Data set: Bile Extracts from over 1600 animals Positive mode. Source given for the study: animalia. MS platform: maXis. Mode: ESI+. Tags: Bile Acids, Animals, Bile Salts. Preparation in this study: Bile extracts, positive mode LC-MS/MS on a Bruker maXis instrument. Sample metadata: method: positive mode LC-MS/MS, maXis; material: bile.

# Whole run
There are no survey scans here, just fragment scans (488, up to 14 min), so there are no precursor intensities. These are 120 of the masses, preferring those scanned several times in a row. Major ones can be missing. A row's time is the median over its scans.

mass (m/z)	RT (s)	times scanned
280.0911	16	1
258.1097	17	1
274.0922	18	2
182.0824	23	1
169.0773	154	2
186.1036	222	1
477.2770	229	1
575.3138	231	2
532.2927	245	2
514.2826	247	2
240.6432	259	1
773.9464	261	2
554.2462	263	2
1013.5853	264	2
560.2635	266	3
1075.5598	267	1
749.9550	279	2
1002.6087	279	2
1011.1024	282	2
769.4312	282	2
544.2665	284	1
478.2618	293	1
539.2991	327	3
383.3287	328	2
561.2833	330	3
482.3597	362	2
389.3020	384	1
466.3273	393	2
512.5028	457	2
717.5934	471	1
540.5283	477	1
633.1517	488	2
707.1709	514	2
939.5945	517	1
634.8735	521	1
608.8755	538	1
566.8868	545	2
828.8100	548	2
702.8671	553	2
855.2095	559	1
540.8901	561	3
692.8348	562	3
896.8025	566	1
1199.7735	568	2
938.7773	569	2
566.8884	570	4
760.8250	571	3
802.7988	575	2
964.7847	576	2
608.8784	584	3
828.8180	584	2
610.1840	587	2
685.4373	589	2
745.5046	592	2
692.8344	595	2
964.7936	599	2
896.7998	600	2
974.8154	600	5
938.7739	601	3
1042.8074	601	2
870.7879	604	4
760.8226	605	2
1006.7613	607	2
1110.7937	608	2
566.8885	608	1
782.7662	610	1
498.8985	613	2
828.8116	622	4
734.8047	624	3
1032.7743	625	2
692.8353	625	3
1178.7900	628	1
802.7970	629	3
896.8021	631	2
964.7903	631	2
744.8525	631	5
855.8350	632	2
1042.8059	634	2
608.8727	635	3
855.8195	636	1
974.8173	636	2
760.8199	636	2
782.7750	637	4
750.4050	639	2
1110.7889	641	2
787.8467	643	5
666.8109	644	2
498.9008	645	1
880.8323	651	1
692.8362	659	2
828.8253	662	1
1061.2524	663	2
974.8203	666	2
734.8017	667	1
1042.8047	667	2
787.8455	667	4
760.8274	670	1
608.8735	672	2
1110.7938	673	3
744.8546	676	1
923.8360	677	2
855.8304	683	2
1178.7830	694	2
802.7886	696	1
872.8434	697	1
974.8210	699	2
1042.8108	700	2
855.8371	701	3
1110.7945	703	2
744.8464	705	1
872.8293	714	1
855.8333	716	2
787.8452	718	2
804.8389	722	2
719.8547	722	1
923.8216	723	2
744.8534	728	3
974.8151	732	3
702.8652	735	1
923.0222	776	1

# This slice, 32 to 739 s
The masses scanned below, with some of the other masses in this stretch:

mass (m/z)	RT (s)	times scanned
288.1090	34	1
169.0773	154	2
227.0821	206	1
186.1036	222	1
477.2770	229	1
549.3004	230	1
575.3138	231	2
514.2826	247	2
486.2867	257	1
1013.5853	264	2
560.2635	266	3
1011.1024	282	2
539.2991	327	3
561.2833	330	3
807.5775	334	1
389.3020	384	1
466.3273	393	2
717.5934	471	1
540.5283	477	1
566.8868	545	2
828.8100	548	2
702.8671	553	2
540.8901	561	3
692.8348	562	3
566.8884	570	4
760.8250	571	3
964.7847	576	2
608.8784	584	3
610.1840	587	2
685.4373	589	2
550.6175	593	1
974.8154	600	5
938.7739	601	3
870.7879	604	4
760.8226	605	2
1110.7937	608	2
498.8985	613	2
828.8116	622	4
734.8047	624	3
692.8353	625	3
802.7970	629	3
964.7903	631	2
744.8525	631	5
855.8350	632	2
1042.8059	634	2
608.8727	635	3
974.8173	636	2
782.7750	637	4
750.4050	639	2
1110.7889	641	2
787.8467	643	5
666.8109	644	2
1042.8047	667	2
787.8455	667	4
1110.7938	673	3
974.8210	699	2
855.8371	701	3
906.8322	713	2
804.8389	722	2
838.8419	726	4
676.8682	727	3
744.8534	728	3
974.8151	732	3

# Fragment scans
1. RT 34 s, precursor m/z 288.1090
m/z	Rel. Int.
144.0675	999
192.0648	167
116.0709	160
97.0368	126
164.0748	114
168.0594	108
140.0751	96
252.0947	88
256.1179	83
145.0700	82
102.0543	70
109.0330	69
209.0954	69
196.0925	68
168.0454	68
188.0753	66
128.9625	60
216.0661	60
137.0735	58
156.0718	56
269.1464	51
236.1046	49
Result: By mass alone: 116.0709 C5H10NO2+, 102.0543 C4H8NO2+. No formula scored well. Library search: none.

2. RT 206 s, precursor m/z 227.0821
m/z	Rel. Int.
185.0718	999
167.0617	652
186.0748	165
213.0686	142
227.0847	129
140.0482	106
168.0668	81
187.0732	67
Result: [M+H]+ of C13H10N2O2, probably methyl 9H-pyrido[3,4-b]indole-3-carboxylate, COC(=O)c1cc2c(cn1)[nH]c1ccccc12. (p = 0.74).
Assigned peaks:
- 140.0482: C10H6N+ (loss of C3H5NO2)
- 167.0617: C11H7N2+ (*c1cc2c(cn1)[nH]c1ccccc12)
- 185.0718: C11H9N2O+ (loss of C2H2O)
- 187.0732: C12H11O2+ (loss of CN2)
Structure candidates for C13H10N2O2 [M+H]+, most likely first:
- 0.74 methyl 9H-pyrido[3,4-b]indole-3-carboxylate, COC(=O)c1cc2c(cn1)[nH]c1ccccc12
- 0.08 COC(=O)c1nccc2c1[nH]c1ccccc12
- 0.18 other

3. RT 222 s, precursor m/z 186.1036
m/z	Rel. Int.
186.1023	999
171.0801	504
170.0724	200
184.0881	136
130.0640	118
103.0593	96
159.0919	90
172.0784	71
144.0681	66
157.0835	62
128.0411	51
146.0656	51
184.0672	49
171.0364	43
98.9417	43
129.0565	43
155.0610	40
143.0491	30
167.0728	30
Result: C11H12N3+; most likely C11H11N3 as [M+H]+. No structure assigned. (p = 0.86).
Assigned peaks:
- 130.0640: C9H8N+ (loss of C2H4N2)
- 155.0610: C10H7N2+ (loss of CH5N)
- 159.0919: C10H11N2+ (loss of HCN)
- 170.0724: C10H8N3+ (loss of CH4)
- 186.1023: precursor
Structure candidates for C11H11N3 [M+H]+, most likely first:
- 0.38 N-methyl-5-phenylpyrimidin-2-amine, CNc1ncc(-c2ccccc2)cn1
- 0.62 other

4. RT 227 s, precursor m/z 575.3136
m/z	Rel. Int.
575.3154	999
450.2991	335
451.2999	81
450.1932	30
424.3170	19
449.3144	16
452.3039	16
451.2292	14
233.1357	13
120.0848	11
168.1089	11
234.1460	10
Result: Ion formula probably C28H48KN4O6+. This ion alone may not settle the call. (p = 0.68).
Assigned peaks:
- 451.2292: C20H36KN4O5+ (loss of C8H12O)
- 575.3154: precursor

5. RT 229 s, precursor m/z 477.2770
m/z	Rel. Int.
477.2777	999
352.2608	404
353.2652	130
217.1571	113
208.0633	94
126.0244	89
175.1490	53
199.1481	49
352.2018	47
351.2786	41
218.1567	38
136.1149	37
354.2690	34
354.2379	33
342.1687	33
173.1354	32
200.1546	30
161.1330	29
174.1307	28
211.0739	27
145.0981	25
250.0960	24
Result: By mass alone: 161.1330 C12H17+. Candidate ion formulas, none certain: C26H41N2O4S+, score 0.09. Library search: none.

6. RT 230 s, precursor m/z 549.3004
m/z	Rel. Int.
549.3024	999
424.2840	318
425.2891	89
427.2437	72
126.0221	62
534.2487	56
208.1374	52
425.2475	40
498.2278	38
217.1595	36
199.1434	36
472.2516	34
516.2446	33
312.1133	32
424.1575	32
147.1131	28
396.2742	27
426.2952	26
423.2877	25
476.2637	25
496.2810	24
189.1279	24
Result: The ion is C28H46NaO9+. This ion alone may not settle the call. (p = 0.97).
Assigned peaks:
- 189.1279: C13H17O+
- 217.1595: C15H21O+
- 423.2877: C26H40NaO3+ (loss of C2H6O6)
- 425.2475: C21H38NaO7+ (loss of C7H8O2)
- 549.3024: precursor

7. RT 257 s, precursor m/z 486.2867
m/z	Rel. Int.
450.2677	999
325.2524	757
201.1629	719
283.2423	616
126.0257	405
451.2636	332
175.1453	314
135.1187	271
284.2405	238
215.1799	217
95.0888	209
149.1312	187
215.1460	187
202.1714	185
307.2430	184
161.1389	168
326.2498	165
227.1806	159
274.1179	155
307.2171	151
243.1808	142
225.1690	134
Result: C25H43NO6S, [M+H]+: CC(CC(=O)NCCS(=O)(=O)O)C1CCC2C3C(O)CC4CC(O)CCC4(C)C3CCC12C or an isomer (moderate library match).
Assigned peaks:
- 149.1312: C11H17+
- 201.1629: C15H21+
- 215.1460: C12H23OS+
- 215.1799: C16H23+
- 225.1690: C14H25S+
- 284.2405: C17H34NS+
- 450.2677: C25H40NO4S+ (loss of 2 H2O)

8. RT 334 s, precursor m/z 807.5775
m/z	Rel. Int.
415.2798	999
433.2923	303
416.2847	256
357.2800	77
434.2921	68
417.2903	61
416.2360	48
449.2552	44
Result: The ion is C48H80NaO8+. (p = 0.97).
Assigned peaks:
- 357.2800: C24H37O2+
- 449.2552: C25H37O7+

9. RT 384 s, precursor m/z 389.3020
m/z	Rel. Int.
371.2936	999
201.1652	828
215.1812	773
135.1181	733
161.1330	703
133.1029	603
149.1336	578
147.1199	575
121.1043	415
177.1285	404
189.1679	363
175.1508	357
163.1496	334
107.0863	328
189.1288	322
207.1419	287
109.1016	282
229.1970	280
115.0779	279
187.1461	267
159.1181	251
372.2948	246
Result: The ion is C25H41O3+. (p = 1.00).
Assigned peaks:
- 107.0863: C8H11+
- 109.1016: C8H13+
- 135.1181: C10H15+
- 149.1336: C11H17+
- 159.1181: C12H15+
- 161.1330: C12H17+
- 177.1285: C12H17O+
- 187.1461: C14H19+
- 189.1288: C13H17O+
- 201.1652: C15H21+ (loss of C10H20O3)
- 215.1812: C16H23+ (loss of C9H18O3)
- 371.2936: C25H39O2+ (loss of H2O)
Structure candidates for C25H42O4 [M+H-H2O]+, most likely first:
- 0.23 Methyl Deoxycholate, COC(=O)CCC(C)C1CCC2C3CCC4CC(O)CCC4(C)C3CC(O)C12C
- 0.03 COC1CCC2(C)C(CCC3C2CC(O)C2(C)C(C(C)CCC(=O)O)CCC32)C1
- 0.74 other

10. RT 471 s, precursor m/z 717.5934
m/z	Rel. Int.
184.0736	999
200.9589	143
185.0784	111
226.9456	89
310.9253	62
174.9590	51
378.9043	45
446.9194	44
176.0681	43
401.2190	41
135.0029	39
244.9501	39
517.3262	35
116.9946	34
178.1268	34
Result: Probably SM 35:1;O2, C40H81N2O6P, as [M+H]+. (p = 0.73)

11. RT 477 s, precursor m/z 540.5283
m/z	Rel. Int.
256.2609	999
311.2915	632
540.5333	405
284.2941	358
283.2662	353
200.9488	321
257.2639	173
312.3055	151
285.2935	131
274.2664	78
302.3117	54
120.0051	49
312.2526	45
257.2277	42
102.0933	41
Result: Ion formula probably C34H70NO3+. A better scan would help confirm this. (p = 0.74).
Assigned peaks:
- 256.2609: C16H34NO+
- 257.2277: C19H29+
- 284.2941: C18H38NO+
- 311.2915: C20H39O2+
- 540.5333: precursor

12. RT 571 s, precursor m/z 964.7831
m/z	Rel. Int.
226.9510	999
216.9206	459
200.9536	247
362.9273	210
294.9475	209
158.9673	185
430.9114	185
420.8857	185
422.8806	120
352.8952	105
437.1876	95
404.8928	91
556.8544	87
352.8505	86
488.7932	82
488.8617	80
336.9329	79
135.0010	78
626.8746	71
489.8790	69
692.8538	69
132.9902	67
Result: Probably not a sample metabolite as such: salt cluster ion, C13H13O26ClNa15+. A better scan would help confirm this. (p = 0.71)

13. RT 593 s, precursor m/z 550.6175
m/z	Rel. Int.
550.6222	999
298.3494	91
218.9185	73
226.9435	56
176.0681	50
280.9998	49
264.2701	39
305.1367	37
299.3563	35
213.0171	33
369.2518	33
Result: Reads as inorganic or metal-containing ion. A better scan would help confirm this. (p = 0.75)

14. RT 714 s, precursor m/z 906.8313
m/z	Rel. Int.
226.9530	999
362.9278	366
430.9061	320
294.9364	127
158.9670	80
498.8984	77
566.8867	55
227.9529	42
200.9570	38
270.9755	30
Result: Reads as salt cluster ion. A better scan would help confirm this. (p = 0.88)

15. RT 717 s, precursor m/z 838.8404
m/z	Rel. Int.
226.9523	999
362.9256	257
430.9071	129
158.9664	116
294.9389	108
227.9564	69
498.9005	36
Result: Reads as salt cluster ion. (p = 0.89)

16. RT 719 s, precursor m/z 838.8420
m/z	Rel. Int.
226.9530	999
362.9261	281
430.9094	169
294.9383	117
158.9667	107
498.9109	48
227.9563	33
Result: Reads as salt cluster ion. (p = 0.89)

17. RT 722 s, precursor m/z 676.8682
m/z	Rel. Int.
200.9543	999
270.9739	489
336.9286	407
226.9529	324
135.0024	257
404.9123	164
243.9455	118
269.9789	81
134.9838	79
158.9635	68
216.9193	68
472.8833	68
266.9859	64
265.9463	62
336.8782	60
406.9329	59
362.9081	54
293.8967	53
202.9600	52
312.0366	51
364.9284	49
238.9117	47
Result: Reads as inorganic or metal-containing ion. (p = 0.80)

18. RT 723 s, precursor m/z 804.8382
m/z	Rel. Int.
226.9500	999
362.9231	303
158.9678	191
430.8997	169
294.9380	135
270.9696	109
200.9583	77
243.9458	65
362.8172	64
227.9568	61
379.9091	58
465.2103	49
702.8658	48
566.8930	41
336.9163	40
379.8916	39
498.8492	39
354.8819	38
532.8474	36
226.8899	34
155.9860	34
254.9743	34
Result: Probably not a sample metabolite as such: salt cluster ion, C11H9O19F6Na9K+. A better scan would help confirm this. (p = 0.74)

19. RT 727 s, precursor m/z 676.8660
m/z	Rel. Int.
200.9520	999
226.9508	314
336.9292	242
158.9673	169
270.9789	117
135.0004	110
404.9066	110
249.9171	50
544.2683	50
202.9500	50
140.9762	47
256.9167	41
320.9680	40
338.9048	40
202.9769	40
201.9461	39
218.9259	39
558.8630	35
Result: Reads as inorganic or metal-containing ion. (p = 0.80)

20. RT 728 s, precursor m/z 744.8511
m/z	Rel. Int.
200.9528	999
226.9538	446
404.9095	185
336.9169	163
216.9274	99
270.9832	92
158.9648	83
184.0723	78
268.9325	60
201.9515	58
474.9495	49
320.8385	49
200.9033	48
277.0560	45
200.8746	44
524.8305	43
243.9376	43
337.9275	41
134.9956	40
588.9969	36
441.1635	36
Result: Probably not a sample metabolite as such: salt cluster ion, C9H11N2O22Na9K+. (p = 0.62)

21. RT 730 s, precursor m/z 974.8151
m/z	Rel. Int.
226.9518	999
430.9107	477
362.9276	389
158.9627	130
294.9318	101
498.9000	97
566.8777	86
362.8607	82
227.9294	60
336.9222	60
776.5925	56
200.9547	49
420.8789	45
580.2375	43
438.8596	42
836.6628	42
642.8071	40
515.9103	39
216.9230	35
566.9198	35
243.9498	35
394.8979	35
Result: Reads as salt cluster ion. (p = 0.65)

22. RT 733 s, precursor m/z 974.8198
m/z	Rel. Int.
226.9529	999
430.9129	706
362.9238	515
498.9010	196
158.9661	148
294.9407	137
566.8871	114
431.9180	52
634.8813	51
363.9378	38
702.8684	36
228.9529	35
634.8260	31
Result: Reads as salt cluster ion. (p = 0.65)

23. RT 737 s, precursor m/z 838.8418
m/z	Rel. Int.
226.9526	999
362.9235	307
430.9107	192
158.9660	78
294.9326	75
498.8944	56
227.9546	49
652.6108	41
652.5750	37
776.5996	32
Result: Reads as salt cluster ion. (p = 0.89)

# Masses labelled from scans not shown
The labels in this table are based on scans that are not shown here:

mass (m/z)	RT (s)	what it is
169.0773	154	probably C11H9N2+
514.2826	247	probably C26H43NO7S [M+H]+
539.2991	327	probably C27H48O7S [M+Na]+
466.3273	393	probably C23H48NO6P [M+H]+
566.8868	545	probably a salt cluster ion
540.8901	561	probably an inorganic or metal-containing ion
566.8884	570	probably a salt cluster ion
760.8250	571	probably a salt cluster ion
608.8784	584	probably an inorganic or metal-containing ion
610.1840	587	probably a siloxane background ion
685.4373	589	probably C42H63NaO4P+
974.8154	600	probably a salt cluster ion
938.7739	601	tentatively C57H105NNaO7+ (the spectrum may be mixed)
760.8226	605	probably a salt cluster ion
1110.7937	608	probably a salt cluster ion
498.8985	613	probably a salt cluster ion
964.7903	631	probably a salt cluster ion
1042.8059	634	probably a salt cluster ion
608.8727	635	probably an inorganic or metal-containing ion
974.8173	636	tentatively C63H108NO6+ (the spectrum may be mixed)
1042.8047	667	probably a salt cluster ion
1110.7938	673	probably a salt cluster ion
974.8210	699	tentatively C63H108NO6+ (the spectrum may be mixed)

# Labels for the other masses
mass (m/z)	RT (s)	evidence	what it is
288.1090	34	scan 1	unlabelled
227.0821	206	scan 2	likely methyl 9H-pyrido[3,4-b]indole-3-carboxylate, C13H10N2O2 [M+H]+
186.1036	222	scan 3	probably C11H11N3 [M+H]+
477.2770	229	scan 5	unlabelled
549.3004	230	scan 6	probably C28H46NaO9+
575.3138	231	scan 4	tentatively C28H48KN4O6+
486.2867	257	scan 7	tentatively CC(CC(=O)NCCS(=O)(=O)O)C1CCC2C3C(O)CC4CC(O)CCC4(C)C3CCC12C or an isomer, C25H43NO6S [M+H]+
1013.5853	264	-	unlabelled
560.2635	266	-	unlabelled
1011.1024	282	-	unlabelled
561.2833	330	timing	probably [M+2Na-H]+ of the molecule that gives 539.2991 (C27H48O7S)
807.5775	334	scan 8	C48H80NaO8+
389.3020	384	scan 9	C25H41O3+
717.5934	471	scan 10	likely SM 35:1;O2, C40H81N2O6P [M+H]+
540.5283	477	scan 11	tentatively C34H70NO3+
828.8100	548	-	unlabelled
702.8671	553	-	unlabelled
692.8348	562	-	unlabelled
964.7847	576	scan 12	probably a salt cluster ion
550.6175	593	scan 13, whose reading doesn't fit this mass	unlabelled
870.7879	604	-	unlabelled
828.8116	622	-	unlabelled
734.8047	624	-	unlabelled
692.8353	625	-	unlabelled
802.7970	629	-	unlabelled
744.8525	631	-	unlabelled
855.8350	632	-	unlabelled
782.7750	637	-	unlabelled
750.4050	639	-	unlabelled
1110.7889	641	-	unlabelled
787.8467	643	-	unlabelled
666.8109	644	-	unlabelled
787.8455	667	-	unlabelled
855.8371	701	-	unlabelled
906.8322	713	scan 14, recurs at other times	probably a salt cluster ion (perhaps background, or a peak's tail)
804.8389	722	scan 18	probably a salt cluster ion
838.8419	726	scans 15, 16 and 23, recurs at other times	probably a salt cluster ion (perhaps background, or a peak's tail)
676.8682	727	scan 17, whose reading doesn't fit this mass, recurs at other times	unlabelled (perhaps background, or a peak's tail)
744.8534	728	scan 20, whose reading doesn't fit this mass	unlabelled
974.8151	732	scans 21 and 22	probably a salt cluster ion

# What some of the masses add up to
- At 327 s, 2 masses probably come from one molecule, C27H48O7S: 539.2991 [M+Na]+ and 561.2833 [M+2Na-H]+.